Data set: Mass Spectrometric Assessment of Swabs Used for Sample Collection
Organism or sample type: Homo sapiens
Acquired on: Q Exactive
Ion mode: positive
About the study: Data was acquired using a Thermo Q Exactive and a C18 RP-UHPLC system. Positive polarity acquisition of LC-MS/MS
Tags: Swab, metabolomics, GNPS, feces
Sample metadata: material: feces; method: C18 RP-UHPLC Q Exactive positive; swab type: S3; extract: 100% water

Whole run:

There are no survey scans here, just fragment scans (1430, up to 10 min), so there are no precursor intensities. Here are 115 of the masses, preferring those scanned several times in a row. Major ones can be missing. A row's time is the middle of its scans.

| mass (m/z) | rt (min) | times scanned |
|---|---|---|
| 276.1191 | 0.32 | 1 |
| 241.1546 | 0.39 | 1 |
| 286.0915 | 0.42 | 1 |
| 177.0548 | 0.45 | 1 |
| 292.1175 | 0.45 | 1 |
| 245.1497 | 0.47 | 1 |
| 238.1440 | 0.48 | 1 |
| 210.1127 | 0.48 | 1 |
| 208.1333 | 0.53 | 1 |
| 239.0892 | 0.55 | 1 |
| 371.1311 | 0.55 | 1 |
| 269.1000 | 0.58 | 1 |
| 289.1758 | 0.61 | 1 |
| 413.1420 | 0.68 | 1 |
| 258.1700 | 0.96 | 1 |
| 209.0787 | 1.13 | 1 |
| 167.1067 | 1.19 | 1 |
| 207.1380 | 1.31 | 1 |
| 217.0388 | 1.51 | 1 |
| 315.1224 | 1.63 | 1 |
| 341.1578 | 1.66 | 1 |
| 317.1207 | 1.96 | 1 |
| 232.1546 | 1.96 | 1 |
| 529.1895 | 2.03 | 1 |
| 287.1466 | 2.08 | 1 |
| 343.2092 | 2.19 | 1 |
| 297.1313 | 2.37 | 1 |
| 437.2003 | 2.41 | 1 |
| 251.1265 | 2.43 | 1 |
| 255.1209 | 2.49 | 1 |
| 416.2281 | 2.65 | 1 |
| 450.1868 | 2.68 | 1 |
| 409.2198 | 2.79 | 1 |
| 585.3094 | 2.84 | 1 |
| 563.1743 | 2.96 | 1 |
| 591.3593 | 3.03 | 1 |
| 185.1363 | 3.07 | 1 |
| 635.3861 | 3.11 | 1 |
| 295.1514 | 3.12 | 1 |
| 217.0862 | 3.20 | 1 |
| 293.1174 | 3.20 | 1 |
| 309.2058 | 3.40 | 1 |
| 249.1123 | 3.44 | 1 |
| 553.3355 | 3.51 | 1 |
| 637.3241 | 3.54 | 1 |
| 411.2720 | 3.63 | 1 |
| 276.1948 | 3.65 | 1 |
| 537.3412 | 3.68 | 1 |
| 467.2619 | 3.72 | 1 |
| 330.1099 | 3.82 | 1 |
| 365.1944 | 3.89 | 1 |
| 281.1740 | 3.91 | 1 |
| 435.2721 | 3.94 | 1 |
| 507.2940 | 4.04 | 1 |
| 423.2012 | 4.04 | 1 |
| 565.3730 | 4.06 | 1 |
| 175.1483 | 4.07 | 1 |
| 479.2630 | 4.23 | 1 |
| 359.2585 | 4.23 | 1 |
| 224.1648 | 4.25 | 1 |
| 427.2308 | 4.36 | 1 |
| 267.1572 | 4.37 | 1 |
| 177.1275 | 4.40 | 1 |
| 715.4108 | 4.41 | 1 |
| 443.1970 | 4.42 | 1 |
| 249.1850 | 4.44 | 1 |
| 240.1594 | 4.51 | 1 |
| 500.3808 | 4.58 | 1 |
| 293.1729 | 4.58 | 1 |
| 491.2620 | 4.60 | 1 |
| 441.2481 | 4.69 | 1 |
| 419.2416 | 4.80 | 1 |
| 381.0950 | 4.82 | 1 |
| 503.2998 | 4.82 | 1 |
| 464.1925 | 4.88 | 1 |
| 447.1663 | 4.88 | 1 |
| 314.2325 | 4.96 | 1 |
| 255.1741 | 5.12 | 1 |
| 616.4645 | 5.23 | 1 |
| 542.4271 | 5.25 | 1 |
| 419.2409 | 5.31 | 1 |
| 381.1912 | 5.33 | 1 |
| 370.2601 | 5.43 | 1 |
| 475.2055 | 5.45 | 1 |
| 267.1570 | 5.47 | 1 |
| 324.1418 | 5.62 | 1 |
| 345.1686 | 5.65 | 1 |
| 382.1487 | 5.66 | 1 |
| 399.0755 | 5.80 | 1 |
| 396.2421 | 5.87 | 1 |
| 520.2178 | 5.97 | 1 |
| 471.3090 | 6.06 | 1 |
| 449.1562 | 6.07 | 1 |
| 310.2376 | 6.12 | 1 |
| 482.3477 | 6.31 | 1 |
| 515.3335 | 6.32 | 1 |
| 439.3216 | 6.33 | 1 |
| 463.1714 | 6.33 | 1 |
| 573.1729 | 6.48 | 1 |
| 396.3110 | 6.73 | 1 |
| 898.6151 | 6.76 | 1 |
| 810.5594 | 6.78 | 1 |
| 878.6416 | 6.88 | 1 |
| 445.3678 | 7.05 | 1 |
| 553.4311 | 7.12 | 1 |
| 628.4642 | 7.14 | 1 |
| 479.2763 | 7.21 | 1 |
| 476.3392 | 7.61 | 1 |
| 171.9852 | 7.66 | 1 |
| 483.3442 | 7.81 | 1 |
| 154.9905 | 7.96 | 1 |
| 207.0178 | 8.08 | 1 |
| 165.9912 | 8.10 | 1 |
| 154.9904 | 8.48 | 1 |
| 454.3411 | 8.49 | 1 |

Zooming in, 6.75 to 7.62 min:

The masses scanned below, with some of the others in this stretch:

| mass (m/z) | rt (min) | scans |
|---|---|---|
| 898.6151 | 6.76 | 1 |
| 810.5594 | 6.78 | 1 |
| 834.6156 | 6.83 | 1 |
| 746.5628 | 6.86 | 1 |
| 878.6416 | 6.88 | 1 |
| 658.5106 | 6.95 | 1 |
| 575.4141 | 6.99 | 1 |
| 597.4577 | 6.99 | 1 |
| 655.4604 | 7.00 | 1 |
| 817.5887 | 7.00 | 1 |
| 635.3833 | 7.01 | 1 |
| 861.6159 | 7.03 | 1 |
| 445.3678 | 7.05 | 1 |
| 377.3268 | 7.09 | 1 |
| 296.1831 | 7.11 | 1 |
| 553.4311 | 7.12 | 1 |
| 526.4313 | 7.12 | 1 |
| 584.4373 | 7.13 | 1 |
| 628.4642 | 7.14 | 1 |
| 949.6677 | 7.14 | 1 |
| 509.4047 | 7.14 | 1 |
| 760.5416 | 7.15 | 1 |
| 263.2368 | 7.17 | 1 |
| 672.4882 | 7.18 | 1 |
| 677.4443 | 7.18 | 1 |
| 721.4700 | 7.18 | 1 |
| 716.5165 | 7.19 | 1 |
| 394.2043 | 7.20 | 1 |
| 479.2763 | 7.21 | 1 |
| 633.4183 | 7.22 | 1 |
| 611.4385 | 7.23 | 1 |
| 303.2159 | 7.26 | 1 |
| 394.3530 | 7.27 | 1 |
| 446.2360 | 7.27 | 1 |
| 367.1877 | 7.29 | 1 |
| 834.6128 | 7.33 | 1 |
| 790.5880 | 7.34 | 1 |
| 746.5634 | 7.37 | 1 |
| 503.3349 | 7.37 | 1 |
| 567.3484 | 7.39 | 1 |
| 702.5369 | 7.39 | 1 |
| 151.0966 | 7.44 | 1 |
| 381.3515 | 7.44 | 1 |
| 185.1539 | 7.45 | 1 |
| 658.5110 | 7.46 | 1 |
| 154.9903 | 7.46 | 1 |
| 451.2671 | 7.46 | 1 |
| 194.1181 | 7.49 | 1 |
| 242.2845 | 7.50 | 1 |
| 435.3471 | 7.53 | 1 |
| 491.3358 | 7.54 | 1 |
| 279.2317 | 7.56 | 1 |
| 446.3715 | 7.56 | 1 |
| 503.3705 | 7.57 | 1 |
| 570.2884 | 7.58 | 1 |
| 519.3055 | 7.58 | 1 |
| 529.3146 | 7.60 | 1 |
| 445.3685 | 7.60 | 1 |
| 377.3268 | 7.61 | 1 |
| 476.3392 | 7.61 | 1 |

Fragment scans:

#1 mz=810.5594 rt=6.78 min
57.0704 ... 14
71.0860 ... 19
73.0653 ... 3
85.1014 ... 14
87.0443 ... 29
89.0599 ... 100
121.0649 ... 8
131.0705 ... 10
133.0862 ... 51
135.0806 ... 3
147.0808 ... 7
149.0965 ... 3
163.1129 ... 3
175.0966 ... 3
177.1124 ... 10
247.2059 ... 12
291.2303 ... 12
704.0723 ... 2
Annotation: C41H80NO14+; most likely C41H76O14 as [M+NH4]+. No structure assigned. Confidence 0.94. Likely class: Phenol ethers.
Assigned peaks: 57.0704 = C4H9+; 71.0860 = C5H11+; 85.1014 = C6H13+; 87.0443 = C4H7O2+; 89.0599 = C4H9O2+; 121.0649 = C8H9O+; 131.0705 = C6H11O3+; 133.0862 = C6H13O3+; 147.0808 = C10H11O+; 177.1124 = C8H17O4+; 247.2059 = C17H27O+
Structure candidates for C41H76O14 [M+NH4]+, most likely first: CCCCCCCCCc1ccc(OCCOCCOCCOCCOCCOCCOCCOCCOCCOCCOCCOCCOCCO)cc1 46%; CCCCCCC(C)(C)c1ccc(OCCOCCOCCOCCOCCOCCOCCOCCOCCOCCOCCOCCOCCO)cc1 7%; CCC(C)CCC(CC)c1ccc(OCCOCCOCCOCCOCCOCCOCCOCCOCCOCCOCCOCCOCCO)cc1 5%; CCCCCC(C)(CC)c1ccc(OCCOCCOCCOCCOCCOCCOCCOCCOCCOCCOCCOCCOCCO)cc1 4%; none of these 38%

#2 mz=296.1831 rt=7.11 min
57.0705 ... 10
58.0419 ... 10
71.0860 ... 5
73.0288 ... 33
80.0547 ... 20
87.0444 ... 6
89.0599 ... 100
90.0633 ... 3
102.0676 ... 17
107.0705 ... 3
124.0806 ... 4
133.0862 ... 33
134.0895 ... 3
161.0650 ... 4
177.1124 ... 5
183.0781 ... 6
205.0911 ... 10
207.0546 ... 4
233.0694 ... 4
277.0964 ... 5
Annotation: Small ions: 133.0862 C6H13O3+, 89.0599 C4H9O2+, 87.0444 C4H7O2+, 73.0288 C3H5O2+, 71.0860 C5H11+, 57.0705 C4H9+. Formula: undetermined. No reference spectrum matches.

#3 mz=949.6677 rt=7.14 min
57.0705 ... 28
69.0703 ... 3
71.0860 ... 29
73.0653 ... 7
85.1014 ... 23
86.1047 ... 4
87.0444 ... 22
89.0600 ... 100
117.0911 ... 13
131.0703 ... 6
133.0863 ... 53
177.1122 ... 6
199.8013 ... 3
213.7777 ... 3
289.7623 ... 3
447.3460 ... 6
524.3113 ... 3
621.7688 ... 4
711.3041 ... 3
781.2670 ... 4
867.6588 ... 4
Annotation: C47H97O18+; most likely C47H96O18 as [M+H]+. No structure assigned. Confidence 0.86.
Assigned peaks: 57.0705 = C4H9+; 71.0860 = C5H11+; 73.0653 = C4H9O+; 85.1014 = C6H13+; 87.0444 = C4H7O2+; 89.0600 = C4H9O2+; 117.0911 = C6H13O2+; 131.0703 = C6H11O3+; 133.0863 = C6H13O3+; 177.1122 = C8H17O4+; 447.3460 = C28H47O4+
Structure candidates for C47H96O18 [M+H]+, most likely first: CCCCCCCCCCCCCOCCOCCOCCOCCOCCOCCOCCOCCOCCOCCOCCOCCOCCOCCOCCOCCOCCO 25%; CC(C)CCCCCCCCCCOCCOCCOCCOCCOCCOCCOCCOCCOCCOCCOCCOCCOCCOCCOCCOCCOCCO 12%; none of these 63%

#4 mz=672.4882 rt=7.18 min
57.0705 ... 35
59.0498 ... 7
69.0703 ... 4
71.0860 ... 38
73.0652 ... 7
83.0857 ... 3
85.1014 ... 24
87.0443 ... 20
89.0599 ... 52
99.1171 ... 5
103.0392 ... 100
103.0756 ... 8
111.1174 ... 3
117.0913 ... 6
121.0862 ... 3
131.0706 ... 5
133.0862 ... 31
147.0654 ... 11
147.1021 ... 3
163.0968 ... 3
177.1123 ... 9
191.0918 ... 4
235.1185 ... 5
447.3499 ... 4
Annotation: Tentatively CCCCCCCCCCCCCOCCOCCOCCOCCOCCOCCOCCOCCOCCOCC(=O)O or a related isomer (C33H66O12, [M+NH4]+). Confidence 0.53. Likely class: Carboxylic acids and derivatives.
Assigned peaks: 57.0705 = C4H9+; 59.0498 = C3H7O+; 71.0860 = C5H11+; 73.0652 = C4H9O+; 85.1014 = C6H13+; 87.0443 = C4H7O2+; 89.0599 = C4H9O2+; 99.1171 = C7H15+; 103.0392 = C4H7O3+; 103.0756 = C5H11O2+; 117.0913 = C6H13O2+; 131.0706 = C6H11O3+; 133.0862 = C6H13O3+; 147.0654 = C6H11O4+; 177.1123 = C8H17O4+; 235.1185 = C10H19O6+

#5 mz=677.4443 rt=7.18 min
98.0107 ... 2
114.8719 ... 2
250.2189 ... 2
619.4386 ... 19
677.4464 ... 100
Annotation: Appears at about the same time as scan 4, and together they fit one molecule, C33H66O12, as [M+NH4]+ there and [M+Na]+ here. That would make the ion C33H66NaO12+.
Assigned peaks: 619.4386 = C31H64NaO10+ (loss of C2H2O2); 677.4464 = precursor

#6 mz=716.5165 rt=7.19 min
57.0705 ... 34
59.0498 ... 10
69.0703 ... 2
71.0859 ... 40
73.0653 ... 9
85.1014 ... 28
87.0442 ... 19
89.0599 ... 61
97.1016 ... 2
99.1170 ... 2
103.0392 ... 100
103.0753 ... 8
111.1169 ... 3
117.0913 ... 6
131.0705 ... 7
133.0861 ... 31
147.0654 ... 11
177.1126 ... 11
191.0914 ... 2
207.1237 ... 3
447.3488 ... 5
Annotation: C35H74NO13+; most likely C35H70O13 as [M+NH4]+. No structure assigned. Confidence 0.93.
Assigned peaks: 57.0705 = C4H9+; 59.0498 = C3H7O+; 71.0859 = C5H11+; 73.0653 = C4H9O+; 85.1014 = C6H13+; 87.0442 = C4H7O2+; 89.0599 = C4H9O2+; 103.0392 = C4H7O3+; 103.0753 = C5H11O2+; 117.0913 = C6H13O2+; 131.0705 = C6H11O3+; 133.0861 = C6H13O3+; 147.0654 = C6H11O4+; 177.1126 = C8H17O4+
Structure candidates for C35H70O13 [M+NH4]+, most likely first: CCCCCCCCCCCCCOCCOCCOCCOCCOCCOCCOCCOCCOCCOCCOCC(=O)O 49%; none of these 51%

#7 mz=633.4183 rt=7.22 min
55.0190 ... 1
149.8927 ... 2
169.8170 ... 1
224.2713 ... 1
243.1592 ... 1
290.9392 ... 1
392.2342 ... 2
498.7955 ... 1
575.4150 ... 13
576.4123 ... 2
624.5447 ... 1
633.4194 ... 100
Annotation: C31H62NaO11+; most likely C31H62O11 as [M+Na]+. No structure assigned. Another ion of the same compound would help confirm this. Confidence 0.90.
Assigned peaks: 243.1592 = C13H23O4+; 633.4194 = precursor

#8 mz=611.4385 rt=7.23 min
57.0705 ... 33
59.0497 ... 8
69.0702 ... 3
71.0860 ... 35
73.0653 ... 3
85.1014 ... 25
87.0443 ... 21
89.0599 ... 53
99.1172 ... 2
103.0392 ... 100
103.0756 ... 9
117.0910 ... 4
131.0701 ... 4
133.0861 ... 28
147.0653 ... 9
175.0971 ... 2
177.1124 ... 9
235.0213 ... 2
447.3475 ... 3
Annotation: Comes out with scan 7, and together they fit one molecule, C31H62O11, as [M+Na]+ there and [M+H]+ here. Tentatively CCCCCCCCCCCCCOCCOCCOCCOCCOCCOCCOCCOCCOCC(=O)O or a related isomer (C31H62O11, [M+H]+). Confidence 0.53.
Assigned peaks: 57.0705 = C4H9+; 59.0497 = C3H7O+; 71.0860 = C5H11+; 85.1014 = C6H13+; 87.0443 = C4H7O2+; 89.0599 = C4H9O2+; 103.0392 = C4H7O3+; 103.0756 = C5H11O2+; 117.0910 = C6H13O2+; 133.0861 = C6H13O3+; 147.0653 = C6H11O4+; 177.1124 = C8H17O4+

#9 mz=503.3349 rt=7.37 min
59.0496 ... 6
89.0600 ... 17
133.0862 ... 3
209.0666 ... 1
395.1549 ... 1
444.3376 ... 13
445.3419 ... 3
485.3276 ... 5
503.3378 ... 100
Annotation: Ion formula probably C28H48NaO6+. Confidence 0.66.
Assigned peaks: 59.0496 = C3H7O+; 503.3378 = precursor
Structure candidates for C28H48O6 [M+Na]+, most likely first: Brassinolide, CC(C)C(C)C(O)C(O)C(C)C1CCC2C3COC(=O)C4CC(O)C(O)CC4(C)C3CCC12C 27%; none of these 73%

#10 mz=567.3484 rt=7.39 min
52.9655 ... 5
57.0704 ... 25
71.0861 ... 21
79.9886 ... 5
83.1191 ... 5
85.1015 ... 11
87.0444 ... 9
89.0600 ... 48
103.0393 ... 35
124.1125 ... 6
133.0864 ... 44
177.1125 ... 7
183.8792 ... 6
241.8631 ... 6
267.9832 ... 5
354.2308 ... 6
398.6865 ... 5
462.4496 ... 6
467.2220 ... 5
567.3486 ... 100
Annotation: Small ions: 133.0864 C6H13O3+, 124.1125 C8H14N+, 103.0393 C4H7O3+, 89.0600 C4H9O2+, 87.0444 C4H7O2+, 85.1015 C6H13+, 71.0861 C5H11+, 57.0704 C4H9+. Formula: undetermined. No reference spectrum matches.

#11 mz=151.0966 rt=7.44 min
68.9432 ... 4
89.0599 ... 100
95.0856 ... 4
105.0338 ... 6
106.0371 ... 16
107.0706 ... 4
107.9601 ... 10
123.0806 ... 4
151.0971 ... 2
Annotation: Tentatively Triethylene glycol, OCCOCCOCCO (C6H14O4, [M+H]+). Confidence 0.53. Likely class: Organooxygen compounds.
Assigned peaks: 89.0599 = C4H9O2+ (loss of C2H6O2); 151.0971 = precursor
Structure candidates for C6H14O4 [M+H]+, most likely first: Triethylene glycol, OCCOCCOCCO 53%; none of these 47%

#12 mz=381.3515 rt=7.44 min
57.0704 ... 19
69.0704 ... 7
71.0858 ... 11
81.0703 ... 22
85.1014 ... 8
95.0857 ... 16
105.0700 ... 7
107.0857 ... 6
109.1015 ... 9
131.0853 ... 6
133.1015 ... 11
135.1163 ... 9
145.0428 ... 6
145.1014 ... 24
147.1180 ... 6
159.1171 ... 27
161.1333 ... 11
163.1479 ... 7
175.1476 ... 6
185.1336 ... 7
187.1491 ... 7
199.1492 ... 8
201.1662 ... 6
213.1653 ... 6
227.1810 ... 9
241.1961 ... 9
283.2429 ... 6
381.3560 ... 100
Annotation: Candidate ion formulas, none certain: C28H45+, score 0.74. Assuming C28H45+: peaks explained: 283.2429 C21H31+, 241.1961 C18H25+, 199.1492 C15H19+, 187.1491 C14H19+, 185.1336 C14H17+, 175.1476 C13H19+, 163.1479 C12H19+, 161.1333 C12H17+, 159.1171 C12H15+, 147.1180 C11H15+, 145.1014 C11H13+, 135.1163 C10H15+, 133.1015 C10H13+, 131.0853 C10H11+, 109.1015 C8H13+, 107.0857 C8H11+, 105.0700 C8H9+, 95.0857 C7H11+, 85.1014 C6H13+, 81.0703 C6H9+, 71.0858 C5H11+, 69.0704 C5H9+, 57.0704 C4H9+. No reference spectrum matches.

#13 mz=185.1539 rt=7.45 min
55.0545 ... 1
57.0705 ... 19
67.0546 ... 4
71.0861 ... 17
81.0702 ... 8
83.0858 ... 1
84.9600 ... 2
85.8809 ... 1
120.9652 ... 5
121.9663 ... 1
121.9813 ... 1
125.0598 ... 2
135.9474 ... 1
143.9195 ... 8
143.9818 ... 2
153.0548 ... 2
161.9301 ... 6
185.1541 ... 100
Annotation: Ion formula probably C11H21O2+. The call may need more than this one scan. Confidence 0.81.
Assigned peaks: 55.0545 = C4H7+ (loss of C7H14O2); 57.0705 = C4H9+ (loss of C7H12O2); 67.0546 = C5H7+ (loss of C6H14O2); 71.0861 = C5H11+ (loss of C6H10O2); 81.0702 = C6H9+ (loss of C5H12O2); 83.0858 = C6H11+ (loss of C5H10O2); 185.1541 = precursor
Structure candidates for C11H22O3 [M+H-H2O]+, most likely first: 2-hydroxyethyl nonanoate, CCCCCCCCC(=O)OCCO 27%; 2-hydroxyethyl 2,5-dimethylheptanoate, CCC(C)CCC(C)C(=O)OCCO 5%; none of these 68%

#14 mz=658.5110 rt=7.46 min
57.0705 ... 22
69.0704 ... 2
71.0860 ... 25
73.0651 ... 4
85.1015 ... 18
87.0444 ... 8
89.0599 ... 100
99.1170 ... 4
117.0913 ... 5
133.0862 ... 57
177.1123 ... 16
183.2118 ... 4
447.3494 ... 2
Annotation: Tentatively C13-Alcohol-10-ethoxylate, CCCCCCCCCCCCCOCCOCCOCCOCCOCCOCCOCCOCCOCCOCCO or a related isomer (C33H68O11, [M+NH4]+). Confidence 0.52. Likely class: Organooxygen compounds.
Assigned peaks: 57.0705 = C4H9+; 71.0860 = C5H11+; 73.0651 = C4H9O+; 85.1015 = C6H13+; 87.0444 = C4H7O2+; 89.0599 = C4H9O2+; 117.0913 = C6H13O2+; 133.0862 = C6H13O3+; 177.1123 = C8H17O4+
Structure candidates for C33H68O11 [M+NH4]+, most likely first: C13-Alcohol-10-ethoxylate, CCCCCCCCCCCCCOCCOCCOCCOCCOCCOCCOCCOCCOCCOCCO 38%; CC(C)CCCCCCCCCCOCCOCCOCCOCCOCCOCCOCCOCCOCCOCCO 4%; none of these 58%

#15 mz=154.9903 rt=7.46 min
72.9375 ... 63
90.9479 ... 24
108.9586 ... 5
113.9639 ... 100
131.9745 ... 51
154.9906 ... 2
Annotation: Likely inorganic or metal-containing ion. Confidence 0.80.

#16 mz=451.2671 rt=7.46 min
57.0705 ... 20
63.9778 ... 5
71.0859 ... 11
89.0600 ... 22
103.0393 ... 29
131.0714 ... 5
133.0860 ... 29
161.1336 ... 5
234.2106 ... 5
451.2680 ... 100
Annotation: C23H40NaO7+; most likely C23H40O7 as [M+Na]+. No structure assigned. Another ion of the same compound would help confirm this. Confidence 0.81.
Assigned peaks: 57.0705 = C4H9+; 71.0859 = C5H11+; 89.0600 = C4H9O2+; 103.0393 = C4H7O3+; 131.0714 = C6H11O3+; 133.0860 = C6H13O3+; 161.1336 = C12H17+; 451.2680 = precursor

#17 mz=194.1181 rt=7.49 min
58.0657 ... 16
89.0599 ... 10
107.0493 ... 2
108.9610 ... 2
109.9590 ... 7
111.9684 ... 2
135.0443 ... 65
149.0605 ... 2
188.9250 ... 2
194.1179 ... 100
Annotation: Tentatively (4-carboxyphenyl)methyl-trimethylazanium, C[N+](C)(C)Cc1ccc(C(=O)O)cc1 or a related isomer (C11H16NO2, [M]+). Confidence 0.52.
Assigned peaks: 58.0657 = C3H8N+ (loss of C8H8O2); 135.0443 = C8H7O2+ (loss of C3H9N); 194.1179 = precursor
Structure candidates for C11H16NO2 [M]+, most likely first: (4-carboxyphenyl)methyl-trimethylazanium, C[N+](C)(C)Cc1ccc(C(=O)O)cc1 47%; (3-carboxyphenyl)methyl-trimethylazanium, C[N+](C)(C)Cc1cccc(C(=O)O)c1 6%; none of these 47%

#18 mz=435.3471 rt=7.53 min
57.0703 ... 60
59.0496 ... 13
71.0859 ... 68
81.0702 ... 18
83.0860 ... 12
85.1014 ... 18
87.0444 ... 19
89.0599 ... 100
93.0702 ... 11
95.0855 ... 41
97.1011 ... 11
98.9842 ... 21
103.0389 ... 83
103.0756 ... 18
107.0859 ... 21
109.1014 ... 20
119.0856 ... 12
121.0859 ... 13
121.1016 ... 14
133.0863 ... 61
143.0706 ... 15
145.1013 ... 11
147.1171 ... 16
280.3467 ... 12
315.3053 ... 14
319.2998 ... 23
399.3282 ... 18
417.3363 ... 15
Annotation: Ion formula C27H47O4+; adduct and structure open. This scan alone may not settle the call. Confidence 0.92.
Assigned peaks: 57.0703 = C4H9+; 59.0496 = C3H7O+; 71.0859 = C5H11+; 81.0702 = C6H9+; 83.0860 = C6H11+; 85.1014 = C6H13+; 87.0444 = C4H7O2+; 93.0702 = C7H9+; 95.0855 = C7H11+; 97.1011 = C7H13+; 103.0389 = C4H7O3+; 103.0756 = C5H11O2+; 107.0859 = C8H11+; 109.1014 = C8H13+; 119.0856 = C9H11+; 121.0859 = C5H13O3+; 121.1016 = C9H13+; 143.0706 = C7H11O3+; 145.1013 = C11H13+; 147.1171 = C11H15+; 315.3053 = C23H39+ (loss of C4H8O4); 319.2998 = C22H39O+ (loss of C5H8O3); 399.3282 = C27H43O2+ (loss of 2 H2O); 417.3363 = C27H45O3+ (loss of H2O)
Structure candidates for C27H46O4 [M+H]+, most likely first: cholest-7-en-3beta,5alpha,6alpha,9alpha-tetrol, CC(C)CCCC(C)C1CCC2C3=CC(O)C4(O)CC(O)CCC4(C)C3(O)CCC21C 4%; CC(C)CCCC(C)C1CCC2C3CC(=O)OC4(O)CC(O)CCC4(C)C3CCC12C (in silico) 3%; CC(C)CCCC(C)C1CCC2C3OC(=O)CC4C(O)C(O)CCC4(C)C3CCC12C 3%; none of these 90%

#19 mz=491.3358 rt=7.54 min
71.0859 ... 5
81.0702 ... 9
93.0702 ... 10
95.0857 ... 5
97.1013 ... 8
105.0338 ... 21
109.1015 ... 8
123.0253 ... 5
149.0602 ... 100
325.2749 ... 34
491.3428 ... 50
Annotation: Ion formula probably C29H47O6+. This scan alone may not settle the call. Confidence 0.66.
Assigned peaks: 71.0859 = C5H11+; 81.0702 = C6H9+; 93.0702 = C7H9+; 95.0857 = C7H11+; 97.1013 = C7H13+; 105.0338 = C7H5O+; 109.1015 = C8H13+; 149.0602 = C9H9O2+; 325.2749 = C20H37O3+ (loss of C9H10O3); 491.3428 = precursor

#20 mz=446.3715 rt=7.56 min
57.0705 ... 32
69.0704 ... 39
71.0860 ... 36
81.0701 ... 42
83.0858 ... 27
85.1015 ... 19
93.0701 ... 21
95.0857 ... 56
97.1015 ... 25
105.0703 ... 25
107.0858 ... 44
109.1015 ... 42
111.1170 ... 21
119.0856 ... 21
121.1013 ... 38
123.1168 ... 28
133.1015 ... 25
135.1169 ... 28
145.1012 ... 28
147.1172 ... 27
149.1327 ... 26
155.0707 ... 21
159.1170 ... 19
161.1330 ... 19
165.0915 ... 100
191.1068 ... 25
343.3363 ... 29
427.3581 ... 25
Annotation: Ion formula probably C29H49O3+. What was isolated is the M+1 isotope of that ion. Confidence 0.81.

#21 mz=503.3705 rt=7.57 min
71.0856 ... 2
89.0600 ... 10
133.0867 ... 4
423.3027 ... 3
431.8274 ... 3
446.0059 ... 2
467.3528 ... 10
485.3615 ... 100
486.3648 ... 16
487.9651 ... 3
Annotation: C29H52NaO5+; most likely C29H52O5 as [M+Na]+. No structure assigned. Confidence 0.78.
Assigned peaks: 485.3615 = C29H50NaO4+ (loss of H2O)

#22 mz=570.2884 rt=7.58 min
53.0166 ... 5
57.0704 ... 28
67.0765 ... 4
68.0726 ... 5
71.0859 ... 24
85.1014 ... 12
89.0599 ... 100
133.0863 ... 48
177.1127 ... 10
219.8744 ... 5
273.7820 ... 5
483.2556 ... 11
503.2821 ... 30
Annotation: Small ions: 133.0863 C6H13O3+, 89.0599 C4H9O2+, 85.1014 C6H13+, 71.0859 C5H11+, 57.0704 C4H9+. Candidate ion formulas, none certain: C26H45NNaO11+, score 0.34. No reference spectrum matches.

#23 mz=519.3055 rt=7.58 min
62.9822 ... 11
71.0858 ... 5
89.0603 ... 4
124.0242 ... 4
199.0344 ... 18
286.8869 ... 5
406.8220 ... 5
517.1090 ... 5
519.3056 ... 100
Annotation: Small ions: 89.0603 C4H9O2+, 71.0858 C5H11+. Formula: undetermined. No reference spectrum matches.

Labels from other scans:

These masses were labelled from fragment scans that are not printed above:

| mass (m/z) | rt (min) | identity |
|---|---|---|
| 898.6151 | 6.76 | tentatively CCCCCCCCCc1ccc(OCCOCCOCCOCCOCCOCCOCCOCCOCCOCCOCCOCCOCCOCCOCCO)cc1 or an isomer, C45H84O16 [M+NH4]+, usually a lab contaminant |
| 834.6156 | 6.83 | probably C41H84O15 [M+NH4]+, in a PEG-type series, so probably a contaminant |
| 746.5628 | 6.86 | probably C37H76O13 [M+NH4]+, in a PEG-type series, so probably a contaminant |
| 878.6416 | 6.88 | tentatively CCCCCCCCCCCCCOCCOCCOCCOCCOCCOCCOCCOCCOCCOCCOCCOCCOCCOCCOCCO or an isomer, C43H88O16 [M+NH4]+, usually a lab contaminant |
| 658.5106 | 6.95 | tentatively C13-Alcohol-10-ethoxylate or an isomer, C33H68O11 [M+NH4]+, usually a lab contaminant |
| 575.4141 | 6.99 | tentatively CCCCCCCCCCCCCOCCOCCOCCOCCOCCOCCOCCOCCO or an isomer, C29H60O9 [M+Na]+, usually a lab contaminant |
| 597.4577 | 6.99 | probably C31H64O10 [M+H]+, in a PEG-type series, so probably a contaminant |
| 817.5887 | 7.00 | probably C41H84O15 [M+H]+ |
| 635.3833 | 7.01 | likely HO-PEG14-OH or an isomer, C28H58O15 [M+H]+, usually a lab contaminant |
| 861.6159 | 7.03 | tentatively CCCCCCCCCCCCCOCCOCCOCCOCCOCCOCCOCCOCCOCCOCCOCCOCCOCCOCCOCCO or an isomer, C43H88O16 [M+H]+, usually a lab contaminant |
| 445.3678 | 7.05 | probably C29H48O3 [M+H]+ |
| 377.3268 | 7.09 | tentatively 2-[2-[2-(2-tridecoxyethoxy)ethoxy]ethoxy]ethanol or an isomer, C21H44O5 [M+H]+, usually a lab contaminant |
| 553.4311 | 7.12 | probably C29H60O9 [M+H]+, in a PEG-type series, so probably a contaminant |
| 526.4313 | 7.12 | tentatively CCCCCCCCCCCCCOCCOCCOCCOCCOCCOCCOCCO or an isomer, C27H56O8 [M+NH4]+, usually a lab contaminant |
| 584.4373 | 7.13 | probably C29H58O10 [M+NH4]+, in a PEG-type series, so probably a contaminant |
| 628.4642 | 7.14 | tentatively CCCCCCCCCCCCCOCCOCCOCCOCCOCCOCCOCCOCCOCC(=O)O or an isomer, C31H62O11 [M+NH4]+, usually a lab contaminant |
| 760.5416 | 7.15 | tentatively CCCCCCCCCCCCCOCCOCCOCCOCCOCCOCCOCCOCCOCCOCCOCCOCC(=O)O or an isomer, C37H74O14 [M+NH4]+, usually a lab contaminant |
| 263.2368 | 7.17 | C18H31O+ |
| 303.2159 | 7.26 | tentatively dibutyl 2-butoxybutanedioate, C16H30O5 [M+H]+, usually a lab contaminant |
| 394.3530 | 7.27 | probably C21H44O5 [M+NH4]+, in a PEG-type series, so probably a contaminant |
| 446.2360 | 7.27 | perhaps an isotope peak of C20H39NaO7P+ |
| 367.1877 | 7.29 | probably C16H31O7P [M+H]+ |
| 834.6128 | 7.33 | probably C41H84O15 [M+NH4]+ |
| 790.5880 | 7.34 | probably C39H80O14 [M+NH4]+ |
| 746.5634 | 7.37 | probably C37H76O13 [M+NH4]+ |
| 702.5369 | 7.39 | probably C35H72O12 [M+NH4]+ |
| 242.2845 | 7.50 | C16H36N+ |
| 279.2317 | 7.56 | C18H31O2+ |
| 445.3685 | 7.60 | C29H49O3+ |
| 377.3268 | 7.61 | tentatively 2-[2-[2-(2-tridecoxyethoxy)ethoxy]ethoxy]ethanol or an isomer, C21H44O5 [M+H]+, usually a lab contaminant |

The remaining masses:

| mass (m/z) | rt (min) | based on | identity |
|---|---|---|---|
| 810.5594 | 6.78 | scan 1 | probably C41H76O14 [M+NH4]+ |
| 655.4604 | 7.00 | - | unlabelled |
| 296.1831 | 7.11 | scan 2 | unlabelled |
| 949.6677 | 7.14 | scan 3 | probably C47H96O18 [M+H]+ |
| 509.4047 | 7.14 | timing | probably [M+H]+ of the molecule that gives 526.4313 (tentatively CCCCCCCCCCCCCOCCOCCOCCOCCOCCOCCOCCO or an isomer), usually a lab contaminant |
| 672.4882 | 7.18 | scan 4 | tentatively CCCCCCCCCCCCCOCCOCCOCCOCCOCCOCCOCCOCCOCCOCC(=O)O or an isomer, C33H66O12 [M+NH4]+, usually a lab contaminant |
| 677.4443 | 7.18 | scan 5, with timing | probably [M+Na]+ of the molecule that gives 672.4882 (C33H66O12), usually a lab contaminant |
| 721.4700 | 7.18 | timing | probably [M+Na]+ of the molecule that gives 716.5165 (C35H70O13), in a PEG-type series, so probably a contaminant |
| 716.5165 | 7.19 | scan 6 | probably C35H70O13 [M+NH4]+, in a PEG-type series, so probably a contaminant |
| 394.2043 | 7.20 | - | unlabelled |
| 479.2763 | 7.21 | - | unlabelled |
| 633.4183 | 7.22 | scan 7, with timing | probably [M+Na]+ of the molecule that gives 611.4385 (C31H62O11), usually a lab contaminant |
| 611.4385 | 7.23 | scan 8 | tentatively CCCCCCCCCCCCCOCCOCCOCCOCCOCCOCCOCCOCCOCC(=O)O or an isomer, C31H62O11 [M+H]+, usually a lab contaminant |
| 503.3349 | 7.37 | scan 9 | tentatively C28H48NaO6+ |
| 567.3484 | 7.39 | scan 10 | unlabelled |
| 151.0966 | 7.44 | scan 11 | tentatively Triethylene glycol, C6H14O4 [M+H]+, usually a lab contaminant |
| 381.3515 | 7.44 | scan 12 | unlabelled |
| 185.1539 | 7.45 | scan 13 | tentatively C11H21O2+ |
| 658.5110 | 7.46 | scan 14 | tentatively C13-Alcohol-10-ethoxylate or an isomer, C33H68O11 [M+NH4]+, usually a lab contaminant |
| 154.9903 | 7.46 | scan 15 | probably an inorganic or metal-containing ion |
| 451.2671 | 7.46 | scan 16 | probably C23H40O7 [M+Na]+ |
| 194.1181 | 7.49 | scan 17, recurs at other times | tentatively (4-carboxyphenyl)methyl-trimethylazanium or an isomer, C11H16NO2 [M]+, usually a lab contaminant (perhaps background, or a peak's tail) |
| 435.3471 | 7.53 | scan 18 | probably C27H47O4+ |
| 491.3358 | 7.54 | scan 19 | tentatively C29H47O6+ |
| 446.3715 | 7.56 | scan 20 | perhaps an isotope peak of C29H49O3+ |
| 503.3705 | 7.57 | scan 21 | probably C29H52O5 [M+Na]+ |
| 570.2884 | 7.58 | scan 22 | unlabelled |
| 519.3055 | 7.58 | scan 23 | unlabelled |
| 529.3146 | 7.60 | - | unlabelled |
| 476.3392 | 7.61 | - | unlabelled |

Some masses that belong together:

- At 7.12 min, 2 masses probably come from one molecule, tentatively CCCCCCCCCCCCCOCCOCCOCCOCCOCCOCCOCCO or an isomer (C27H56O8), usually a lab contaminant: 526.4313 [M+NH4]+ and 509.4047 [M+H]+.
- At 7.18 min, 2 masses probably come from one molecule, tentatively CCCCCCCCCCCCCOCCOCCOCCOCCOCCOCCOCCOCCOCCOCC(=O)O or an isomer (C33H66O12), usually a lab contaminant: 672.4882 [M+NH4]+ and 677.4443 [M+Na]+.
- At 7.19 min, 2 masses probably come from one molecule, C35H70O13, in a PEG-type series, so probably a contaminant: 716.5165 [M+NH4]+ and 721.4700 [M+Na]+.
- At 7.23 min, 2 masses probably come from one molecule, tentatively CCCCCCCCCCCCCOCCOCCOCCOCCOCCOCCOCCOCCOCC(=O)O or an isomer (C31H62O11), usually a lab contaminant: 611.4385 [M+H]+ and 633.4183 [M+Na]+.